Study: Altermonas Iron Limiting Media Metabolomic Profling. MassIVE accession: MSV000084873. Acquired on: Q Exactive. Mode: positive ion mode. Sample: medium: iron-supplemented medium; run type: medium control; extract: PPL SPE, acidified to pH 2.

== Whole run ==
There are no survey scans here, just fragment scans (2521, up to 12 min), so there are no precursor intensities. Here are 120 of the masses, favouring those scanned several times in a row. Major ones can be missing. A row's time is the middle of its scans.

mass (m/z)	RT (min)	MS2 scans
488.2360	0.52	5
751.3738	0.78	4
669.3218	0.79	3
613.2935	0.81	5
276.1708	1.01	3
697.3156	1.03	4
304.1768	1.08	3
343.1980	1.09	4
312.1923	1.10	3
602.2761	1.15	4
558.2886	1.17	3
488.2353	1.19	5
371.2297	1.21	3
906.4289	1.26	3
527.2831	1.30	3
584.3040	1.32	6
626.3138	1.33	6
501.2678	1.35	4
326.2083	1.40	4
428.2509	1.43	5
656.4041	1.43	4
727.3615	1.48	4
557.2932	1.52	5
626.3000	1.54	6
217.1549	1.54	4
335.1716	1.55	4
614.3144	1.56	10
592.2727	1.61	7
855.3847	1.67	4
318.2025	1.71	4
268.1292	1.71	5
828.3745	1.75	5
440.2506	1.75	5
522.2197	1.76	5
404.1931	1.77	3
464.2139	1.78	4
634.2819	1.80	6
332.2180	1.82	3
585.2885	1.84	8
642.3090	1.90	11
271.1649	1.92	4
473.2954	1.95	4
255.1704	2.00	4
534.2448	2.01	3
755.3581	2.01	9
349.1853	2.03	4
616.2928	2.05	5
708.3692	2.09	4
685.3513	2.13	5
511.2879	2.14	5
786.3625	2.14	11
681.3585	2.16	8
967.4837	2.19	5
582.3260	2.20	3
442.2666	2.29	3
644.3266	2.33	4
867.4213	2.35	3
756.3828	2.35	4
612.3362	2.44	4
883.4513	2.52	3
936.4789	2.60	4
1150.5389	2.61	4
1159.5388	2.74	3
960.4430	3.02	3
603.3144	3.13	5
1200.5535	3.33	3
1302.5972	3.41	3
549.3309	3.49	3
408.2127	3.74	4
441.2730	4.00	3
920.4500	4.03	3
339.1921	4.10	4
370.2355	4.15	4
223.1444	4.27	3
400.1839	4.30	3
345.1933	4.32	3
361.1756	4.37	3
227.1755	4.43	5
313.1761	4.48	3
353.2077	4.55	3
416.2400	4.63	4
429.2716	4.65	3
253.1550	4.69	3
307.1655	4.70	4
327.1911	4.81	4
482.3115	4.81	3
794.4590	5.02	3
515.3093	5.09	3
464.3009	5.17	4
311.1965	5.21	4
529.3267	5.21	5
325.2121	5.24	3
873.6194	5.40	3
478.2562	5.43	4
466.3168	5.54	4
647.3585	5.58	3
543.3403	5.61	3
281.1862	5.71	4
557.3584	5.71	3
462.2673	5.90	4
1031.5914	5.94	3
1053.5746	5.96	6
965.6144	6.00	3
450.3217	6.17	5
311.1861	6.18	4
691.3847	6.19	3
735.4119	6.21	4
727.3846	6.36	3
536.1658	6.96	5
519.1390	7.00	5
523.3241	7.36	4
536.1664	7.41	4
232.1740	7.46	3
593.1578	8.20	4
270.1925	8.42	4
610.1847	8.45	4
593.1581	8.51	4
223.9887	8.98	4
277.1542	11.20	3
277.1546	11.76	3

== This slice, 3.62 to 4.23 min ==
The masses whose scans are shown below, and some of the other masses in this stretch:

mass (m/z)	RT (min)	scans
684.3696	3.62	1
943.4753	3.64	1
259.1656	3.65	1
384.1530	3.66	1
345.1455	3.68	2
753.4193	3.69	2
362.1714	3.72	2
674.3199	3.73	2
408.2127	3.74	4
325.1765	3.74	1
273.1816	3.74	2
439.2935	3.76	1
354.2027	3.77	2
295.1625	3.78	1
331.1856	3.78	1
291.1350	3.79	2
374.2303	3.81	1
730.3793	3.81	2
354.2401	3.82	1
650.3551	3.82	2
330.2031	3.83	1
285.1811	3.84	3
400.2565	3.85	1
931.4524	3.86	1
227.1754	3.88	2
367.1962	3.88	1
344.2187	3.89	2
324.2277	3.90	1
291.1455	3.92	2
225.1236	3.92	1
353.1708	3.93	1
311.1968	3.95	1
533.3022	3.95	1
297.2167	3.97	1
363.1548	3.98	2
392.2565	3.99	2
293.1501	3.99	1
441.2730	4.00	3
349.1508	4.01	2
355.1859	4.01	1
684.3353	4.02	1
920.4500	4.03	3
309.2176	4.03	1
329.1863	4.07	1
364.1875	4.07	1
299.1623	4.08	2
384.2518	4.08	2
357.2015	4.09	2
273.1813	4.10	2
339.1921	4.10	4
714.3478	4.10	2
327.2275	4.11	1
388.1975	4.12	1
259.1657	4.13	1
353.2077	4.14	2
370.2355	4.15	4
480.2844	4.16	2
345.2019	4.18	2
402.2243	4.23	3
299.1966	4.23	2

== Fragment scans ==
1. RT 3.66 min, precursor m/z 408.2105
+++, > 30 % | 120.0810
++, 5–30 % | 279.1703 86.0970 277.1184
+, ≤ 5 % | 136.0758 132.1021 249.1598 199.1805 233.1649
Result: By mass alone: 120.0810 C8H10N+, 86.0970 C5H12N+. Possible markers: 120.0810 (phenylalanine immonium). No formula scored well. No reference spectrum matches.

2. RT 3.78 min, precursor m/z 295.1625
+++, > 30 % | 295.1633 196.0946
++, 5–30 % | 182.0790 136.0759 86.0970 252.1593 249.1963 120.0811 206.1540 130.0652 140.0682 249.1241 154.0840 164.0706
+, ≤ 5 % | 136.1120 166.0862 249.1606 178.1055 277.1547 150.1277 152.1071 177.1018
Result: Ion C13H24N2NaO4+, likely [M+Na]+ of C13H24N2O4; structure open. (p = 0.94). Class: Carboxylic acids and derivatives.
Annotated peaks:
86.0970 C5H12N+
120.0811 C8H10N+
130.0652 C9H8N+
136.0759 C8H10NO+
136.1120 C9H14N+
140.0682 C5H11NNaO2+
150.1277 C10H16N+
152.1071 C9H14NO+
154.0840 C6H13NNaO2+
166.0862 C9H12NO2+
177.1018 C10H13N2O+
182.0790 C7H13NNaO3+
196.0946 C8H15NNaO3+
206.1540 C13H20NO+
295.1633 C13H24N2NaO4+ (precursor)

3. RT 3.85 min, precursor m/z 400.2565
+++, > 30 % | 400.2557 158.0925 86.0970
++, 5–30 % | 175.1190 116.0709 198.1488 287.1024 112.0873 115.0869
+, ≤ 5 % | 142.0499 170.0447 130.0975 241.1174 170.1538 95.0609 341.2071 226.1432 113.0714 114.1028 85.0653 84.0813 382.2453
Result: Ion C18H34N5O5+, likely [M+H]+ of C18H33N5O5; structure open. (p = 0.93).
Annotated peaks:
86.0970 C5H12N+
95.0609 C5H7N2+
112.0873 C5H10N3+
113.0714 C5H9N2O+
114.1028 C5H12N3+
115.0869 C5H11N2O+
116.0709 C5H10NO2+
130.0975 C5H12N3O+
142.0499 C6H8NO3+
158.0925 C6H12N3O2+
170.0447 C7H8NO4+
170.1538 C10H20NO+
175.1190 C6H15N4O2+
198.1488 C11H20NO2+
226.1432 C12H20NO3+
341.2071 C17H29N2O5+
400.2557 C18H34N5O5+ (precursor)

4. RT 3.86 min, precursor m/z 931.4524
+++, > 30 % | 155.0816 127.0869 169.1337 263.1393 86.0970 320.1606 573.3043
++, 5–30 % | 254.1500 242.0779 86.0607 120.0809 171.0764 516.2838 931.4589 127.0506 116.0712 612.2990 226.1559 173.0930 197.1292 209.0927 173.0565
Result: By mass alone: 171.0764 C7H11N2O3+, 169.1337 C9H17N2O+, 155.0816 C7H11N2O2+, 127.0869 C6H11N2O+, 127.0506 C5H7N2O2+, 120.0809 C8H10N+, 116.0712 C5H10NO2+, 86.0970 C5H12N+, 86.0607 C4H8NO+. Possible markers: 120.0809 (phenylalanine immonium), 86.0970 (leucine or isoleucine immonium). No formula scored well. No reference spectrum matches.

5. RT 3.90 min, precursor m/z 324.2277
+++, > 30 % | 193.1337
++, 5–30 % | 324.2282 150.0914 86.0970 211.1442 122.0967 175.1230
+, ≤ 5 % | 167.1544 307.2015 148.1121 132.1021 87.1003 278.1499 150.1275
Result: Ion formula probably C17H30N3O3+. (p = 0.77).
Annotated peaks:
86.0970 C5H12N+
122.0967 C8H12N+
148.1121 C10H14N+
150.0914 C9H12NO+
167.1544 C10H19N2+
175.1230 C11H15N2+
193.1337 C11H17N2O+
211.1442 C11H19N2O2+
307.2015 C17H27N2O3+
324.2282 C17H30N3O3+ (precursor)

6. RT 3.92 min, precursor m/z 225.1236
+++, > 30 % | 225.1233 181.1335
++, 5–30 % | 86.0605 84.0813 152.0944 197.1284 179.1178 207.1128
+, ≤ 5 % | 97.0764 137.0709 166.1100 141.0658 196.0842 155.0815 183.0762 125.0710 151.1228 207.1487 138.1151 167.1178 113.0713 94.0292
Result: Ion C11H17N2O3+, likely [M+H]+ of C11H16N2O3; structure open. (p = 0.82).
Annotated peaks:
84.0813 C5H10N+
86.0605 C4H8NO+
97.0764 C5H9N2+
137.0709 C7H9N2O+
141.0658 C6H9N2O2+
152.0944 C8H12N2O+•
179.1178 C10H15N2O+
181.1335 C10H17N2O+
197.1284 C10H17N2O2+
207.1128 C11H15N2O2+
225.1233 C11H17N2O3+ (precursor)

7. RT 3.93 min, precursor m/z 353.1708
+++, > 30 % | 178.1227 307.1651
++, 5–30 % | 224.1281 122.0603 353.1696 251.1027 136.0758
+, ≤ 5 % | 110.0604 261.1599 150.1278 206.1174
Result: Ion C17H25N2O6+, likely [M+H]+ of C17H24N2O6; structure open. (p = 0.71).
Annotated peaks:
110.0604 C6H8NO+
122.0603 C7H8NO+
136.0758 C8H10NO+
178.1227 C11H16NO+
224.1281 C12H18NO3+
251.1027 C12H15N2O4+
307.1651 C16H23N2O4+
353.1696 C17H25N2O6+ (precursor)

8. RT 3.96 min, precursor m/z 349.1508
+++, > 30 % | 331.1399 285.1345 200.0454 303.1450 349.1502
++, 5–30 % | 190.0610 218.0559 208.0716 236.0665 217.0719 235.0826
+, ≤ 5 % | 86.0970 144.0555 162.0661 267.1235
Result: Ion formula probably C16H21N4O5+. (p = 0.51).
Annotated peaks:
190.0610 C9H8N3O2+
200.0454 C10H6N3O2+
208.0716 C9H10N3O3+
217.0719 C10H9N4O2+
218.0559 C10H8N3O3+
235.0826 C10H11N4O3+
236.0665 C10H10N3O4+
285.1345 C15H17N4O2+
303.1450 C15H19N4O3+
331.1399 C16H19N4O4+
349.1502 C16H21N4O5+ (precursor)

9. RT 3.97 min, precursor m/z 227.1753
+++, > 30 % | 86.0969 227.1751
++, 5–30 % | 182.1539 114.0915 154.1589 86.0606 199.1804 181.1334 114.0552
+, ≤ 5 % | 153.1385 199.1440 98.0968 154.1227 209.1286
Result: Ion formula C12H23N2O2+; adduct and structure open. (p = 1.00).
Annotated peaks:
86.0606 C4H8NO+
86.0969 C5H12N+
114.0552 C5H8NO2+
114.0915 C6H12NO+
154.1589 C10H20N+
181.1334 C10H17N2O+
182.1539 C11H20NO+
199.1804 C11H23N2O+
227.1751 C12H23N2O2+ (precursor)

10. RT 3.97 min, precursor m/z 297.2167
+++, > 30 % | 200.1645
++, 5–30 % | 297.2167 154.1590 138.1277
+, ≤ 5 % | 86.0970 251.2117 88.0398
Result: Ion C16H29N2O3+, likely [M+H]+ of C16H28N2O3; structure open. (p = 0.90).
Annotated peaks:
86.0970 C5H12N+
138.1277 C9H16N+
154.1590 C10H20N+
200.1645 C11H22NO2+
297.2167 C16H29N2O3+ (precursor)

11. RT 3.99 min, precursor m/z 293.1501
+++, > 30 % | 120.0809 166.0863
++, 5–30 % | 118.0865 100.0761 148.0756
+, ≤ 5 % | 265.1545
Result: Ion C15H21N2O4+, likely [M+H]+ of C15H20N2O4; structure open. (p = 0.84).
Possible structures for C15H20N2O4 [M+H]+ (probability):
CC(C)C(NC=O)C(=O)NC(Cc1ccccc1)C(=O)O (in silico): 0.13
CC(C)C(NC=O)C(=O)OC(=O)C(N)Cc1ccccc1 (in silico): 0.03
something else: 0.84
Annotated peaks:
100.0761 C5H10NO+
118.0865 C5H12NO2+
120.0809 C8H10N+
148.0756 C9H10NO+
166.0863 C9H12NO2+

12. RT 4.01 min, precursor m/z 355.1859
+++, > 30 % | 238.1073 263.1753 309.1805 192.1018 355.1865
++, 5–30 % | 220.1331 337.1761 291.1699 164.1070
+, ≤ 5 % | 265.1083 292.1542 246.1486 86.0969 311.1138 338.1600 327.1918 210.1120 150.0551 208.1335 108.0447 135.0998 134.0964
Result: Ion C17H27N2O6+, likely [M+H]+ of C17H26N2O6; structure open. (p = 0.85). Class: Carboxylic acids and derivatives.
Annotated peaks:
86.0969 C5H12N+
164.1070 C10H14NO+
192.1018 C11H14NO2+
220.1331 C13H18NO2+
238.1073 C12H16NO4+
246.1486 C15H20NO2+
263.1753 C15H23N2O2+
265.1083 C14H17O5+
291.1699 C16H23N2O3+
292.1542 C16H22NO4+
309.1805 C16H25N2O4+
337.1761 C17H25N2O5+
355.1865 C17H27N2O6+ (precursor)

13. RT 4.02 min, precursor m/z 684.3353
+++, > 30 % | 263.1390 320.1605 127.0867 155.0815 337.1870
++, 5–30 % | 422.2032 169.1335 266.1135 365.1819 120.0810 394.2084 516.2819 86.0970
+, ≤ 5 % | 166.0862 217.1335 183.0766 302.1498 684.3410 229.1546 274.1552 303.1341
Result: Ion C33H46N7O9+, likely [M+H]+ of C33H45N7O9; structure open. (p = 0.98).
Annotated peaks:
86.0970 C5H12N+
120.0810 C8H10N+
127.0867 C6H11N2O+
155.0815 C7H11N2O2+
166.0862 C9H12NO2+
169.1335 C9H17N2O+
217.1335 C13H17N2O+
263.1390 C14H19N2O3+
266.1135 C12H16N3O4+
320.1605 C16H22N3O4+
422.2032 C19H28N5O6+
516.2819 C26H38N5O6+
684.3410 C33H46N7O9+ (precursor)

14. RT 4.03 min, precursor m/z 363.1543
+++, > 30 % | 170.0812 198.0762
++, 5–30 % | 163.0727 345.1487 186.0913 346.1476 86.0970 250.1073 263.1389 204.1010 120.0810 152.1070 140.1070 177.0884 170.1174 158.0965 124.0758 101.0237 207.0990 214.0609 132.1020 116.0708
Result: Ion C18H23N2O6+, likely [M+H]+ of C18H22N2O6; structure open. (p = 0.93).
Possible structures for C18H22N2O6 [M+H]+ (probability):
O=C(O)CCC(=O)N1CCCC1C(=O)NC(Cc1ccccc1)C(=O)O (in silico): 0.19
something else: 0.81
Annotated peaks:
86.0970 C5H12N+
101.0237 C4H5O3+
116.0708 C5H10NO2+
120.0810 C8H10N+
124.0758 C7H10NO+
132.1020 C6H14NO2+
140.1070 C8H14NO+
152.1070 C9H14NO+
158.0965 C11H12N+
170.0812 C8H12NO3+
170.1174 C9H16NO2+
186.0913 C12H12NO+
198.0762 C9H12NO4+
250.1073 C13H16NO4+
263.1389 C14H19N2O3+

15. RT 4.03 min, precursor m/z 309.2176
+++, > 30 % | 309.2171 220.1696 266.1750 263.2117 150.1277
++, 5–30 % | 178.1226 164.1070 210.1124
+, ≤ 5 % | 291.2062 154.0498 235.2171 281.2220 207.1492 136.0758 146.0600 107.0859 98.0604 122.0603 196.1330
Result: Ion C17H29N2O3+, likely [M+H]+ of C17H28N2O3; structure open. (p = 0.81).
Annotated peaks:
150.1277 C10H16N+
154.0498 C7H8NO3+
164.1070 C10H14NO+
178.1226 C11H16NO+
210.1124 C11H16NO3+
220.1696 C14H22NO+
263.2117 C16H27N2O+
266.1750 C15H24NO3+
291.2062 C17H27N2O2+
309.2171 C17H29N2O3+ (precursor)

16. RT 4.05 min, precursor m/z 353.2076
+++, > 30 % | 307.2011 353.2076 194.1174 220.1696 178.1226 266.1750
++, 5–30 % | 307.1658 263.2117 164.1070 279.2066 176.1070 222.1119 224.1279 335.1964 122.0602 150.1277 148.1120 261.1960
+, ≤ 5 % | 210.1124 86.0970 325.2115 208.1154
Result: Ion C18H29N2O5+, likely [M+H]+ of C18H28N2O5; structure open. (p = 0.92).
Annotated peaks:
86.0970 C5H12N+
122.0602 C7H8NO+
148.1120 C10H14N+
150.1277 C10H16N+
164.1070 C10H14NO+
176.1070 C11H14NO+
178.1226 C11H16NO+
194.1174 C11H16NO2+
210.1124 C11H16NO3+
220.1696 C14H22NO+
222.1119 C12H16NO3+
224.1279 C12H18NO3+
261.1960 C16H25N2O+
263.2117 C16H27N2O+
266.1750 C15H24NO3+
279.2066 C16H27N2O2+
307.1658 C16H23N2O4+
307.2011 C17H27N2O3+
325.2115 C17H29N2O4+
335.1964 C18H27N2O4+
353.2076 C18H29N2O5+ (precursor)

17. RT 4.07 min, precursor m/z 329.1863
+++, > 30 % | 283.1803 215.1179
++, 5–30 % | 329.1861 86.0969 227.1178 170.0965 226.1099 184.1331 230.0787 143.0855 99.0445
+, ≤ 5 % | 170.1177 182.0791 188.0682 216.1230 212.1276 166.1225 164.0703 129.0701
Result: Ion C19H25N2O3+, likely [M+H]+ of C19H24N2O3; structure open. (p = 0.77).
Annotated peaks:
86.0969 C5H12N+
99.0445 C5H7O2+
143.0855 C11H11+
170.0965 C12H12N+
170.1177 C9H16NO2+
184.1331 C10H18NO2+
215.1179 C13H15N2O+
226.1099 C14H14N2O+•
227.1178 C14H15N2O+
283.1803 C18H23N2O+
329.1861 C19H25N2O3+ (precursor)

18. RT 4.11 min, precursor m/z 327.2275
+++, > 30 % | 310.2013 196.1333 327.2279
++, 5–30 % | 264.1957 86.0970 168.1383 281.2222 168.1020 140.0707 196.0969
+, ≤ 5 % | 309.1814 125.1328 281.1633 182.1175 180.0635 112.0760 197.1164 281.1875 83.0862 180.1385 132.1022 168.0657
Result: Ion C17H31N2O4+, likely [M+H]+ of C17H30N2O4; structure open. (p = 0.85).
Annotated peaks:
86.0970 C5H12N+
125.1328 C9H17+
140.0707 C7H10NO2+
168.1020 C9H14NO2+
168.1383 C10H18NO+
196.0969 C10H14NO3+
196.1333 C11H18NO2+
264.1957 C16H26NO2+
281.2222 C16H29N2O2+
310.2013 C17H28NO4+
327.2279 C17H31N2O4+ (precursor)

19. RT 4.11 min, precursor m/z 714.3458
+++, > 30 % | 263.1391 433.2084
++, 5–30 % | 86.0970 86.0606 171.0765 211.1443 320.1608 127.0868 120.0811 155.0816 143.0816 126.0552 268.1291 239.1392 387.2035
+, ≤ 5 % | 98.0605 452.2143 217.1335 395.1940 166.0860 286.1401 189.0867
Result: Ion C34H48N7O10+, likely [M+H]+ of C34H47N7O10; structure open. (p = 0.96).
Annotated peaks:
86.0606 C4H8NO+
86.0970 C5H12N+
98.0605 C5H8NO+
120.0811 C8H10N+
126.0552 C6H8NO2+
127.0868 C6H11N2O+
143.0816 C6H11N2O2+
155.0816 C7H11N2O2+
171.0765 C7H11N2O3+
211.1443 C11H19N2O2+
217.1335 C13H17N2O+
239.1392 C12H19N2O3+
263.1391 C14H19N2O3+
268.1291 C12H18N3O4+
387.2035 C20H27N4O4+
452.2143 C20H30N5O7+

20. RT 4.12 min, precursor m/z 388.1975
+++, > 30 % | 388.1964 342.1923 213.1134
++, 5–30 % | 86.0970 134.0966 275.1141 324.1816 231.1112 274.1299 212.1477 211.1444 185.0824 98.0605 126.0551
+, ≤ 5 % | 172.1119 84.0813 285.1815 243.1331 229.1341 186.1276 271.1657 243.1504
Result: Precursor loses CH2O2 to 342.1923. By mass alone: 172.1119 C12H14N+, 134.0966 C9H12N+, 126.0551 C6H8NO2+, 98.0605 C5H8NO+, 86.0970 C5H12N+, 84.0813 C5H10N+. Possible markers: 86.0970 (leucine or isoleucine immonium). No formula scored well. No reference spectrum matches.

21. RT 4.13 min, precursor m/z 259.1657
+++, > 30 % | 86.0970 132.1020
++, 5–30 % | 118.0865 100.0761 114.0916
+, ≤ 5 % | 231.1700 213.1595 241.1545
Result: Ion C12H23N2O4+, likely [M+H]+ of C12H22N2O4; structure open. (p = 0.98).
Annotated peaks:
86.0970 C5H12N+
100.0761 C5H10NO+
114.0916 C6H12NO+
118.0865 C5H12NO2+
132.1020 C6H14NO2+

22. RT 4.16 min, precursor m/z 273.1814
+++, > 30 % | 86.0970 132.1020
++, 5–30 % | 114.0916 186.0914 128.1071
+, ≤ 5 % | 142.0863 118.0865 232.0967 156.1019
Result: Ion C13H25N2O4+, likely [M+H]+ of C13H24N2O4; structure open. (p = 0.98). Class: Carboxylic acids and derivatives.
Annotated peaks:
86.0970 C5H12N+
114.0916 C6H12NO+
128.1071 C7H14NO+
132.1020 C6H14NO2+
142.0863 C7H12NO2+

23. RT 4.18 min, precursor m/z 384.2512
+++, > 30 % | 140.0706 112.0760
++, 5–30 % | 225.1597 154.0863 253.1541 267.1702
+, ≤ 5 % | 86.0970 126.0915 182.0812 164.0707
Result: Ion C19H34N3O5+, likely [M+H]+ of C19H33N3O5; structure open. (p = 0.96).
Annotated peaks:
86.0970 C5H12N+
112.0760 C6H10NO+
140.0706 C7H10NO2+
154.0863 C8H12NO2+
225.1597 C12H21N2O2+
253.1541 C13H21N2O3+
267.1702 C14H23N2O3+

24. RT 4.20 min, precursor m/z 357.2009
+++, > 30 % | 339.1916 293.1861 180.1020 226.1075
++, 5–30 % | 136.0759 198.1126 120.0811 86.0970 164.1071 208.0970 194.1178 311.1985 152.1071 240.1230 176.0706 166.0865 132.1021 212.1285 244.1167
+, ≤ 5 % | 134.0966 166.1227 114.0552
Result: Best formula C17H28N2O6 as [M+H]+; not identified further.
Annotated peaks:
86.0970 C5H12N+
114.0552 C5H8NO2+
120.0811 C8H10N+
132.1021 C6H14NO2+
134.0966 C9H12N+
136.0759 C8H10NO+
152.1071 C9H14NO+
164.1071 C10H14NO+
166.0865 C9H12NO2+
166.1227 C10H16NO+
176.0706 C10H10NO2+
180.1020 C10H14NO2+
194.1178 C11H16NO2+
198.1126 C10H16NO3+
208.0970 C11H14NO3+
212.1285 C11H18NO3+
226.1075 C11H16NO4+
240.1230 C12H18NO4+
293.1861 C16H25N2O3+
339.1916 C17H27N2O5+

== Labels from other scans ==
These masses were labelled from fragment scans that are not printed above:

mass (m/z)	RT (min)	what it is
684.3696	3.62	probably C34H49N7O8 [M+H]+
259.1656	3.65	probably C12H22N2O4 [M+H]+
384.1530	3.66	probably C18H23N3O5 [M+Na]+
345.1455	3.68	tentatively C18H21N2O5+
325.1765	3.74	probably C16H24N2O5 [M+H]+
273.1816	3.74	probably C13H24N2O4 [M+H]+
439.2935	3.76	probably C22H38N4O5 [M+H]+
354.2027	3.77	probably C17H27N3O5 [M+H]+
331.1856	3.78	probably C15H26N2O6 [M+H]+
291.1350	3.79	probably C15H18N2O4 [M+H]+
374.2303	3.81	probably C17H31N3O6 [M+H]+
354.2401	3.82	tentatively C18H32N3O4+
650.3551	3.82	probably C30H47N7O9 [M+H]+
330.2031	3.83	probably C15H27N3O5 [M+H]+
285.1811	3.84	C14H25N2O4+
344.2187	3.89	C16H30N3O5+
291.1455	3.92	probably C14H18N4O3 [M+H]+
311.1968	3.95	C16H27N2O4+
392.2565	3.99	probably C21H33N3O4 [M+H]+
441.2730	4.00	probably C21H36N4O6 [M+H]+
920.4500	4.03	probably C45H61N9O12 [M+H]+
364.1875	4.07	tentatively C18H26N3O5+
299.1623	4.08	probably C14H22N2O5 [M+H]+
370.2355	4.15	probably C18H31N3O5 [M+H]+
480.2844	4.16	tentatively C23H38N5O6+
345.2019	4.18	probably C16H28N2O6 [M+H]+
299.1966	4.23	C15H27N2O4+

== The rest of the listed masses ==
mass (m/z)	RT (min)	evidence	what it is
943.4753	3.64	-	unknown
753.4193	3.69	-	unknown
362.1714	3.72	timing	probably [M+H]+ of the molecule that gives 384.1530 (C18H23N3O5)
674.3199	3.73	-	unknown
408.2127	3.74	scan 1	unknown
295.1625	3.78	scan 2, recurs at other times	probably C13H24N2O4 [M+Na]+ (perhaps background, or a peak's tail)
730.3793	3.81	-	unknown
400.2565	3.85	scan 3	probably C18H33N5O5 [M+H]+
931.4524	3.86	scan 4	unknown
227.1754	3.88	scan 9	C12H23N2O2+
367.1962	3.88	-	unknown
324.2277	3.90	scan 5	tentatively C17H30N3O3+
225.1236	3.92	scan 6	probably C11H16N2O3 [M+H]+
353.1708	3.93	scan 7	probably C17H24N2O6 [M+H]+
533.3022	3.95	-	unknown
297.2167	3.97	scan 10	probably C16H28N2O3 [M+H]+
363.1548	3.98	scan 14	probably C18H22N2O6 [M+H]+
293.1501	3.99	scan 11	probably C15H20N2O4 [M+H]+
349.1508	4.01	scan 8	tentatively C16H21N4O5+
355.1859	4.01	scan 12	probably C17H26N2O6 [M+H]+
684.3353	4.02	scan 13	probably C33H45N7O9 [M+H]+
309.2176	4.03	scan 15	probably C17H28N2O3 [M+H]+
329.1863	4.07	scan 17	probably C19H24N2O3 [M+H]+
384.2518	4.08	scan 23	probably C19H33N3O5 [M+H]+
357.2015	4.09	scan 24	probably C17H28N2O6 [M+H]+
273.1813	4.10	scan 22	probably C13H24N2O4 [M+H]+
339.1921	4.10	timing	probably [M+H-H2O]+ of the molecule that gives 357.2015 (C17H28N2O6)
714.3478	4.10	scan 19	probably C34H47N7O10 [M+H]+
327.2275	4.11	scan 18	probably C17H30N2O4 [M+H]+
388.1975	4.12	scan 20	unknown
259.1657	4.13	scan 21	probably C12H22N2O4 [M+H]+
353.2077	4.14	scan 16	probably C18H28N2O5 [M+H]+
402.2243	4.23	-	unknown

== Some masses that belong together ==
- At 3.66 min, 2 masses probably come from one molecule, C18H23N3O5: 384.1530 [M+Na]+ and 362.1714 [M+H]+.
- At 4.09 min, 2 masses probably come from one molecule, C17H28N2O6: 357.2015 [M+H]+ and 339.1921 [M+H-H2O]+.